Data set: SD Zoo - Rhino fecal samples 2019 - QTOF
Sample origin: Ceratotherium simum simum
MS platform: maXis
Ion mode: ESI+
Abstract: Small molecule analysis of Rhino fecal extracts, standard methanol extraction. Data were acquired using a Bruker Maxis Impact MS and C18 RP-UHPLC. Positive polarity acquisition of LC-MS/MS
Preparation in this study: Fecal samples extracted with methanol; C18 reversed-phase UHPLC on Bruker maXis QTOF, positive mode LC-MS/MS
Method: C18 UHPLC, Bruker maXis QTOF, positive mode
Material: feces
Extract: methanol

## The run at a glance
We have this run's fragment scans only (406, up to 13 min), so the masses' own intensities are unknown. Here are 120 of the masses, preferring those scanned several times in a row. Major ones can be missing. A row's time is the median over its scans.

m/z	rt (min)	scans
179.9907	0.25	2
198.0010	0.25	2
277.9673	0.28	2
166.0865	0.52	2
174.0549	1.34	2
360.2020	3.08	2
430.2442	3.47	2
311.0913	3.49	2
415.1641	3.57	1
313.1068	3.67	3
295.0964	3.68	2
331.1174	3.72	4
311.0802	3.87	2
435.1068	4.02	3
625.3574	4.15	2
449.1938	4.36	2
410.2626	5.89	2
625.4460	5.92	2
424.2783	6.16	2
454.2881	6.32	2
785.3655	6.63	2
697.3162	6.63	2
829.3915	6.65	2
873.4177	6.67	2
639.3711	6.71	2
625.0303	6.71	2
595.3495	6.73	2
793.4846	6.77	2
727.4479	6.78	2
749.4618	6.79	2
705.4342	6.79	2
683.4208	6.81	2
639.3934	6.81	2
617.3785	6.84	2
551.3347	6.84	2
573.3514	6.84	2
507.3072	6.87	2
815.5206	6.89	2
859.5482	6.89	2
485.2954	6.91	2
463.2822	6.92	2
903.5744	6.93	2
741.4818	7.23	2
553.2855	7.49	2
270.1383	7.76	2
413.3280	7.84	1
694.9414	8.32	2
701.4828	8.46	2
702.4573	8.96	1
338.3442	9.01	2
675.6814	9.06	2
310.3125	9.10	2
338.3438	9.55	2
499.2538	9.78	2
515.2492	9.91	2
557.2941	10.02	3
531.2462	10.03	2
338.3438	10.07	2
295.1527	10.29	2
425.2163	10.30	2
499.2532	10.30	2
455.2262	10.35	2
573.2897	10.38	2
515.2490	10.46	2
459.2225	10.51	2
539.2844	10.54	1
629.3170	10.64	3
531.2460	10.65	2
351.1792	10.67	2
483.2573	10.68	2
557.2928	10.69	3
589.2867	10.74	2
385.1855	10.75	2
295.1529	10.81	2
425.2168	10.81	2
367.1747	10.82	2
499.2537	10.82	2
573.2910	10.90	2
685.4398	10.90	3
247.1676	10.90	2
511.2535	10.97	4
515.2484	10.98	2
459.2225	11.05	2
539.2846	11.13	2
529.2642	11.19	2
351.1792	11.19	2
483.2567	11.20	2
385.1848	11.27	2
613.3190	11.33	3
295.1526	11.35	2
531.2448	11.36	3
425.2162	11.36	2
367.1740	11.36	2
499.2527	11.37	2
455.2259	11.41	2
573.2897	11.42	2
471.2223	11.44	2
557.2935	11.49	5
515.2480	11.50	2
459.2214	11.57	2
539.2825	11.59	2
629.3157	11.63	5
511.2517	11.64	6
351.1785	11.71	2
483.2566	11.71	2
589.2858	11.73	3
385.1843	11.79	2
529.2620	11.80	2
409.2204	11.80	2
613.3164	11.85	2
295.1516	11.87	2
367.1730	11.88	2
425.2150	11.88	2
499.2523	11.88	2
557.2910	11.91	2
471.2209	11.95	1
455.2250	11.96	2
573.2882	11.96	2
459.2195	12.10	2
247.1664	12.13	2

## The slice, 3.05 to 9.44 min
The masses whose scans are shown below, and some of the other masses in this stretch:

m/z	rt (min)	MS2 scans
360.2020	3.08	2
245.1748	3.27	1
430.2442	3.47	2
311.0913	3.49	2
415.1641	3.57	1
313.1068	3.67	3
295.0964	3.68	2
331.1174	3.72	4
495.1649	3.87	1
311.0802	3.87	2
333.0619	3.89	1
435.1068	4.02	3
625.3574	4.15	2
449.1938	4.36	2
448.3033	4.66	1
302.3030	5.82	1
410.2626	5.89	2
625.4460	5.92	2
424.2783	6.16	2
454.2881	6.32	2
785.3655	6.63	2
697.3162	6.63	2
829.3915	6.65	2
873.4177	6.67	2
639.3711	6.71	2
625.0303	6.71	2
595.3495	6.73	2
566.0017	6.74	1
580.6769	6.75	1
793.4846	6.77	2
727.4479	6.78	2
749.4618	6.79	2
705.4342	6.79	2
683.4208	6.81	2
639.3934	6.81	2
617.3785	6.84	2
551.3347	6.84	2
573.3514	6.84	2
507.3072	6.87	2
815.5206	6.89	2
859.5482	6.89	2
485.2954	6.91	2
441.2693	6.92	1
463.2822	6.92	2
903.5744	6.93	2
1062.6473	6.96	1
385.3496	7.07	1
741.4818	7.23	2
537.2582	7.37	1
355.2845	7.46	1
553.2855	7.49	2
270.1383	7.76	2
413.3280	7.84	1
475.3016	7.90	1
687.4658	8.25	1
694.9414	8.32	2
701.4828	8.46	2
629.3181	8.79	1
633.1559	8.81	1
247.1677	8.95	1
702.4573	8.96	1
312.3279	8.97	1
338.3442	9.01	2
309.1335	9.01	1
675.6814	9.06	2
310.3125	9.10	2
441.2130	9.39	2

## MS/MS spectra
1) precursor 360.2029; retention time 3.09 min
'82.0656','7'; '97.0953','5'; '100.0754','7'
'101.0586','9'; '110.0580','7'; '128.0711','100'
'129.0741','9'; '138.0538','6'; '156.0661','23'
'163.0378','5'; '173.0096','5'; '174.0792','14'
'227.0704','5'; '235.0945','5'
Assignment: C17H30NO7+; most likely C17H29NO7 as [M+H]+. No structure assigned. Estimated probability 0.86.
Fragment ions: 82.0656 C5H8N+; 100.0754 C5H10NO+; 101.0586 C5H9O2+; 128.0711 C6H10NO2+; 138.0538 C7H8NO2+; 156.0661 C7H10NO3+

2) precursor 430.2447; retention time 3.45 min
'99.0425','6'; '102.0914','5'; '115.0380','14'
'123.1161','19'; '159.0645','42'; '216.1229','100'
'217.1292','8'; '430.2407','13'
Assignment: [M+H]+ of C21H35NO8, probably COC(=O)CCC(=O)OCCN1C(C)(C)CC(OC(=O)CCC(=O)OC)CC1(C)C. Estimated probability 0.78. Class: Carboxylic acids and derivatives.
Chance of each structure for C21H35NO8 [M+H]+: COC(=O)CCC(=O)OCCN1C(C)(C)CC(OC(=O)CCC(=O)OC)CC1(C)C, p=78%; other, p=22%
Fragment ions: 102.0914 C5H12NO+; 115.0380 C5H7O3+ (piece *C(=O)CCC(=O)OC); 123.1161 C9H15+; 159.0645 C7H11O4+ (piece *CCOC(=O)CCC(=O)OC); 216.1229 C10H18NO4+; 430.2407 C21H36NO8+ (precursor)

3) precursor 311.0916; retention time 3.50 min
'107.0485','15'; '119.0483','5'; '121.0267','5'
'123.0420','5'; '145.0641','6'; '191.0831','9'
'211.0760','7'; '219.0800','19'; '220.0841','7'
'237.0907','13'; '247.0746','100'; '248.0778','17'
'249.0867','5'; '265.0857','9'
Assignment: C18H15O5+; most likely C18H14O5 as [M+H]+. No structure assigned. Estimated probability 0.87.
Fragment ions: 107.0485 C7H7O+; 119.0483 C8H7O+; 145.0641 C10H9O+; 211.0760 C14H11O2+; 219.0800 C16H11O+ (C2H4O4 lost); 237.0907 C16H13O2+ (C2H2O3 lost); 247.0746 C17H11O2+ (CH2O2 + H2O lost); 265.0857 C17H13O3+ (CH2O2 lost)

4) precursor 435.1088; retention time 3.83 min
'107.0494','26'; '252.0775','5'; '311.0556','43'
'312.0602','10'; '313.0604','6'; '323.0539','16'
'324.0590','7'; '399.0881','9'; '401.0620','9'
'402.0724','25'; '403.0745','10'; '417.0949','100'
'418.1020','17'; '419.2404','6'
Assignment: C24H19O8+; most likely C24H18O8 as [M+H]+. No structure assigned. Estimated probability 0.85.
Fragment ions: 107.0494 C7H7O+; 311.0556 C17H11O6+; 323.0539 C18H11O6+; 399.0881 C24H15O6+ (2 H2O lost); 417.0949 C24H17O7+ (H2O lost)

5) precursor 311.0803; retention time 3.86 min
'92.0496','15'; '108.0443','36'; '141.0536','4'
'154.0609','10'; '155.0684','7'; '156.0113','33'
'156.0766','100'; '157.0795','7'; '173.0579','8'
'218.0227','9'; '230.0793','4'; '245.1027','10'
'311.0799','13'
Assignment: [M+H]+ of C12H14N4O4S, probably Sulfadimethoxine, COc1cc(NS(=O)(=O)c2ccc(N)cc2)nc(OC)n1. Estimated probability 0.79.
Chance of each structure for C12H14N4O4S [M+H]+: Sulfadimethoxine, COc1cc(NS(=O)(=O)c2ccc(N)cc2)nc(OC)n1, p=79%; sulphamoprine, COc1cc(OC)nc(NS(=O)(=O)c2ccc(N)cc2)n1, p=9%; Sulfadoxine, COc1ncnc(NS(=O)(=O)c2ccc(N)cc2)c1OC, p=5%; other, p=7%
Fragment ions: 92.0496 C6H6N+ (piece *c1ccc(N)cc1); 108.0443 C6H6NO+; 154.0609 C6H8N3O2+ (piece *Nc1cc(OC)nc(OC)n1); 156.0113 C6H6NO2S+ (piece *S(=O)(=O)c1ccc(N)cc1); 156.0766 C6H10N3O2+ (piece *Nc1cc(OC)nc(OC)n1); 218.0227 C6H8N3O4S+ (piece *S(=O)(=O)Nc1cc(OC)nc(OC)n1); 245.1027 C12H13N4O2+ (H2O2S lost); 311.0799 C12H15N4O4S+ (precursor)

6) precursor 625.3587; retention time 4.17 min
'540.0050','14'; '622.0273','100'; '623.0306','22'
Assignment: Composition C34H49N4O7+; not identified further. A better scan would help confirm this. Some main peaks are unassigned, so the spectrum may be mixed.

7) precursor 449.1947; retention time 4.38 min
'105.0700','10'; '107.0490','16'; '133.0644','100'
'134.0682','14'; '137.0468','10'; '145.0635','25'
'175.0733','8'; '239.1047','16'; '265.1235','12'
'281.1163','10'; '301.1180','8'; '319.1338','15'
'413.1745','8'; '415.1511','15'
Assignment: C27H29O6+; most likely C27H28O6 as [M+H]+. No structure assigned. Estimated probability 0.85.
Fragment ions: 105.0700 C8H9+; 107.0490 C7H7O+; 133.0644 C9H9O+; 265.1235 C18H17O2+; 281.1163 C18H17O3+; 319.1338 C21H19O3+; 413.1745 C27H25O4+ (2 H2O lost); 415.1511 C26H23O5+

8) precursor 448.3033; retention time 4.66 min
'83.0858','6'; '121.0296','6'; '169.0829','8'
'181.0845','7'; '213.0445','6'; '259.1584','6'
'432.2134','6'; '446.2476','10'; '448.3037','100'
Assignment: Best ion formula, uncertain: C26H42NO5+. A better scan would help confirm this.

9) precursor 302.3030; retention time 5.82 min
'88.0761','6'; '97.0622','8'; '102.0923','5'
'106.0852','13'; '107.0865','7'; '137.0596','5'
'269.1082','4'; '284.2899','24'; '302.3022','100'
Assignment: Fragments with one fitting formula: 106.0852 C4H12NO2+, 102.0923 C5H12NO+, 88.0761 C4H10NO+.

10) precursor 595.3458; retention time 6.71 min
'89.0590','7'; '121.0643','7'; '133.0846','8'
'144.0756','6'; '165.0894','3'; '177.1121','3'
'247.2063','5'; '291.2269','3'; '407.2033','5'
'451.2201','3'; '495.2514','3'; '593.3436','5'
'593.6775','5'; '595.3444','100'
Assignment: Fragments with one fitting formula: 144.0756 C5H10N3O2+, 89.0590 C4H9O2+.

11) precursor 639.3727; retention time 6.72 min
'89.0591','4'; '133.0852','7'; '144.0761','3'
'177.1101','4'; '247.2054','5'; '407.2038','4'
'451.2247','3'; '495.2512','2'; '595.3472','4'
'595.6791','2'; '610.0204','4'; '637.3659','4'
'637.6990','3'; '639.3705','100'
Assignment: Fragments with one fitting formula: 144.0761 C5H10N3O2+, 89.0591 C4H9O2+.

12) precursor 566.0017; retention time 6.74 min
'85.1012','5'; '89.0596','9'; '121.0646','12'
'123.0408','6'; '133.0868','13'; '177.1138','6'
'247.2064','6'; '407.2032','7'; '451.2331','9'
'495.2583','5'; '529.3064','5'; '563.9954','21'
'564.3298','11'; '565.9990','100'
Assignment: Fragments with one fitting formula: 89.0596 C4H9O2+, 85.1012 C6H13+.

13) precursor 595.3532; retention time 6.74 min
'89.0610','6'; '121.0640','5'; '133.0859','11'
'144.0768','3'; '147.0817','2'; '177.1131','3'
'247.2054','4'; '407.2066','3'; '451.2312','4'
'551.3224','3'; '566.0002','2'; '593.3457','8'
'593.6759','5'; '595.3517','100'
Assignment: Fragments with one fitting formula: 89.0610 C4H9O2+.

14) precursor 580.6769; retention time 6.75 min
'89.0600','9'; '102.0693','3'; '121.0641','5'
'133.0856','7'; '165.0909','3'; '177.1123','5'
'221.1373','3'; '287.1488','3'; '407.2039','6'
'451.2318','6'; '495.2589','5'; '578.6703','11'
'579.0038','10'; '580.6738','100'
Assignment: Fragments with one fitting formula: 89.0600 C4H9O2+.

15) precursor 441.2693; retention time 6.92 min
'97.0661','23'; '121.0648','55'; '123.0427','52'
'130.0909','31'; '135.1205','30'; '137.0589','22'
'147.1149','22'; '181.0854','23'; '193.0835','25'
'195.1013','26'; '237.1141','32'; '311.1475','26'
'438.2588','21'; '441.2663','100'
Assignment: Fragments with one fitting formula: 97.0661 C6H9O+.

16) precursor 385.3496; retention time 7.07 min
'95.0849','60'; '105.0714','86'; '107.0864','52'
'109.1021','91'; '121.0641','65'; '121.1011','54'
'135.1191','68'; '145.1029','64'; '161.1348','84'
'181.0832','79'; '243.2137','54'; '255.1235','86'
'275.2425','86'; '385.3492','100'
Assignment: Best ion formula, uncertain: C27H45O+.

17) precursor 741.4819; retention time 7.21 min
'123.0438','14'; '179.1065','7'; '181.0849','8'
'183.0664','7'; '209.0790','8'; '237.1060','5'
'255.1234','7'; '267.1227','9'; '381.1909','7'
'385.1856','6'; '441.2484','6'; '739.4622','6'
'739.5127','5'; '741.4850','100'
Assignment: No confident match or formula.

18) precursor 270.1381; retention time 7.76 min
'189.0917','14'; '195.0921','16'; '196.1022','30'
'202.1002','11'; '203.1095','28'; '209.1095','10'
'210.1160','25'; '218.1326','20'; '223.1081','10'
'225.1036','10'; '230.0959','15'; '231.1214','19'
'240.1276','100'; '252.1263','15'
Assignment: Precursor loses H2O to 252.1263, CH2O to 240.1276, C2H4O2 to 210.1160.

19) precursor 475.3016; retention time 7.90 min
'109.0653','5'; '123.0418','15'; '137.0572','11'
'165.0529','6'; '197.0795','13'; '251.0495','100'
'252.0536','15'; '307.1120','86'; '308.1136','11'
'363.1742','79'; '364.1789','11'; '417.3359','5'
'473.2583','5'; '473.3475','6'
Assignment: C28H44O4P+; most likely C28H43O4P as [M+H]+. No structure assigned.

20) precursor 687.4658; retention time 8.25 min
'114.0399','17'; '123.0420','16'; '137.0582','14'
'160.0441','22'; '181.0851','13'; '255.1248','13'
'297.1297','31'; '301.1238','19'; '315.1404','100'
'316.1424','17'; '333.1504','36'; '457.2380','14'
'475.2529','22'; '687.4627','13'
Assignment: No annotation.

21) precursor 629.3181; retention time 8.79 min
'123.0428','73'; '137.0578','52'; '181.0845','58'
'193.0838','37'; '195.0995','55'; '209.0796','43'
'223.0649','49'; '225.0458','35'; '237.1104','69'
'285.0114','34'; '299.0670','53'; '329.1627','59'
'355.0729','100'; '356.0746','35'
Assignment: Likely siloxane background ion. A better scan would help confirm this. Estimated probability 0.79.

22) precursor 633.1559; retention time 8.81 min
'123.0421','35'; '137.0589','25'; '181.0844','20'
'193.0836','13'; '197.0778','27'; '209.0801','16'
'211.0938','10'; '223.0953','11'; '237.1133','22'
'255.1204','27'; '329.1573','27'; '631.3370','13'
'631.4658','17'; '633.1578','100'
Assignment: Ranked ion formulas (unconfirmed): C31H30NaO13+, score 0.10.

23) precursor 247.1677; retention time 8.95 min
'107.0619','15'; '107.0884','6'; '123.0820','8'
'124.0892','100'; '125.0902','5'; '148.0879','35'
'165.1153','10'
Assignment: Best ion formula, uncertain: C12H19N6+. This spectrum alone may not be enough to confirm it. Some main peaks are unassigned, so the spectrum may be mixed.

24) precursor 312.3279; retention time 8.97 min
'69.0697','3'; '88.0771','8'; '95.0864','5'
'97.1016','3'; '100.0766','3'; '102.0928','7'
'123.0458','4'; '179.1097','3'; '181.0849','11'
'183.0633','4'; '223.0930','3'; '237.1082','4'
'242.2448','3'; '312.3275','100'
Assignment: Best ion formula, uncertain: C20H42NO+. A better scan would help confirm this.

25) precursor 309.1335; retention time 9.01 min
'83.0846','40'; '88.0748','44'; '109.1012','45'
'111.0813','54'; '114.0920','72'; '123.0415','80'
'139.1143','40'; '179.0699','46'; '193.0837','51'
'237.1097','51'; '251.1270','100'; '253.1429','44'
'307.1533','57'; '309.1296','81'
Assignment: Best ion formula, uncertain: C14H22NaO6+. A better scan would help confirm this. Estimated probability 0.58.
Fragment ions: 83.0846 C6H11+; 109.1012 C8H13+; 111.0813 C7H11O+; 309.1296 C14H22NaO6+ (precursor)

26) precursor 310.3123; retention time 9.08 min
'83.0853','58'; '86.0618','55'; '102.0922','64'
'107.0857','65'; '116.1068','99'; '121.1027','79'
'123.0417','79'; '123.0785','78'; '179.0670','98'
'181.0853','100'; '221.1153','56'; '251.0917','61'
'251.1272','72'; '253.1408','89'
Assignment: Best ion formula, uncertain: C20H40NO+. A better scan would help confirm this. Some main peaks are unassigned, so the spectrum may be mixed.

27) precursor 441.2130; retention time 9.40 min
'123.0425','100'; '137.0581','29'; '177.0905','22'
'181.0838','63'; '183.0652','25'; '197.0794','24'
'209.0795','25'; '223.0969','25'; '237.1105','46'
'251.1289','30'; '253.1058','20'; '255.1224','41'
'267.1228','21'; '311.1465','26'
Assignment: C20H34NaO9+; most likely C20H34O9 as [M+Na]+. No structure assigned. A better scan would help confirm this. Estimated probability 0.79.
Fragment ions: 177.0905 C11H13O2+; 183.0652 C9H11O4+; 223.0969 C12H15O4+; 251.1289 C14H19O4+; 267.1228 C14H19O5+; 311.1465 C14H24NaO6+

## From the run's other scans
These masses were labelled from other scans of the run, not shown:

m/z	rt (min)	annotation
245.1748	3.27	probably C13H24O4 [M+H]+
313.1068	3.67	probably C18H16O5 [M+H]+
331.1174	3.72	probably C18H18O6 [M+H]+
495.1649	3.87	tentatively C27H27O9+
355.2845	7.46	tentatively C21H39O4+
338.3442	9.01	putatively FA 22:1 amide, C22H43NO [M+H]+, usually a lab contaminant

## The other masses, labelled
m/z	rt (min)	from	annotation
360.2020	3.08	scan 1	probably C17H29NO7 [M+H]+
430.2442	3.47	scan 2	likely COC(=O)CCC(=O)OCCN1C(C)(C)CC(OC(=O)CCC(=O)OC)CC1(C)C, C21H35NO8 [M+H]+, usually a lab contaminant
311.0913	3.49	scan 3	probably C18H14O5 [M+H]+
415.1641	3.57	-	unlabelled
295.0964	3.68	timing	probably [M+H-2H2O]+ of the molecule that gives 331.1174 (C18H18O6)
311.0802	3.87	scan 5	likely Sulfadimethoxine, C12H14N4O4S [M+H]+, often an added standard
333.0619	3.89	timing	probably [M+Na]+ of the molecule that gives 311.0802 (likely Sulfadimethoxine), often an added standard
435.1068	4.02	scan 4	probably C24H18O8 [M+H]+
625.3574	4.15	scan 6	probably C34H49N4O7+ (the spectrum may be mixed)
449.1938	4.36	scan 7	probably C27H28O6 [M+H]+
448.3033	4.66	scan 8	tentatively C26H42NO5+
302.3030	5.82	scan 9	unlabelled
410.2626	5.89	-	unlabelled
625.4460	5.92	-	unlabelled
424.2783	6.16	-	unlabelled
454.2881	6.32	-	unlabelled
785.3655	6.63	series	likely an ethoxylated polymer, one of a series with steps of C2H4O
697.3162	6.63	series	likely an ethoxylated polymer, one of a series with steps of C2H4O
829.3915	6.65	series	likely an ethoxylated polymer, one of a series with steps of C2H4O
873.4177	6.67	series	likely an ethoxylated polymer, one of a series with steps of C2H4O
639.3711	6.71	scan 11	unlabelled
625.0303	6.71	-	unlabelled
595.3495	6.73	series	likely an ethoxylated polymer, one of a series with steps of C2H4O
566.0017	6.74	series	likely an ethoxylated polymer, one of a series with steps of C2H4O
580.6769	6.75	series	likely an ethoxylated polymer, one of a series with steps of C2H4O
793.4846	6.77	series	likely an ethoxylated polymer, one of a series with steps of C2H4O
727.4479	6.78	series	likely an ethoxylated polymer, one of a series with steps of C2H4O
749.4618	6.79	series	likely an ethoxylated polymer, one of a series with steps of C2H4O
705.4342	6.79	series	likely an ethoxylated polymer, one of a series with steps of C2H4O
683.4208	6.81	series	likely an ethoxylated polymer, one of a series with steps of C2H4O
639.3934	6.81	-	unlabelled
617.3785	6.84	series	likely an ethoxylated polymer, one of a series with steps of C2H4O
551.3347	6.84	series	likely an ethoxylated polymer, one of a series with steps of C2H4O
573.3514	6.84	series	likely an ethoxylated polymer, one of a series with steps of C2H4O
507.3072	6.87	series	likely an ethoxylated polymer, one of a series with steps of C2H4O
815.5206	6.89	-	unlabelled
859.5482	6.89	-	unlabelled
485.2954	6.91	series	likely an ethoxylated polymer, one of a series with steps of C2H4O
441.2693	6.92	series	likely an ethoxylated polymer, one of a series with steps of C2H4O
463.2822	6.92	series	likely an ethoxylated polymer, one of a series with steps of C2H4O
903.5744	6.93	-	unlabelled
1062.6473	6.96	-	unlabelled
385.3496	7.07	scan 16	tentatively C27H45O+
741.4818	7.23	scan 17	unlabelled
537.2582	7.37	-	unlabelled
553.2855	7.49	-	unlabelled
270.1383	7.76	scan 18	unlabelled
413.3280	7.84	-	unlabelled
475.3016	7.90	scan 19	probably C28H43O4P [M+H]+
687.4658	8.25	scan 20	unlabelled
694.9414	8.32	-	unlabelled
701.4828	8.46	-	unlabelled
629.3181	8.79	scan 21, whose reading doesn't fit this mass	unlabelled
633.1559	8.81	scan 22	unlabelled
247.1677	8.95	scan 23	tentatively C12H19N6+ (the spectrum may be mixed)
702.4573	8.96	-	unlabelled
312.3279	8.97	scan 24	tentatively C20H42NO+
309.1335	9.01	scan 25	tentatively C14H22NaO6+
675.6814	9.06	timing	probably [2M+H]+ of the molecule that gives 338.3442 (putatively FA 22:1 amide), usually a lab contaminant
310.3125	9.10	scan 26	tentatively C20H40NO+ (the spectrum may be mixed)
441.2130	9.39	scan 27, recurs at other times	probably C20H34O9 [M+Na]+ (perhaps background, or a peak's tail)

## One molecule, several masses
- At 3.72 min, 2 masses probably come from one molecule, C18H18O6: 331.1174 [M+H]+ and 295.0964 [M+H-2H2O]+.
- At 3.87 min, 2 masses probably come from one molecule, likely Sulfadimethoxine (C12H14N4O4S), often an added standard: 311.0802 [M+H]+ and 333.0619 [M+Na]+.
- At 9.01 min, 2 masses probably come from one molecule, putatively FA 22:1 amide (C22H43NO), usually a lab contaminant: 338.3442 [M+H]+ and 675.6814 [2M+H]+.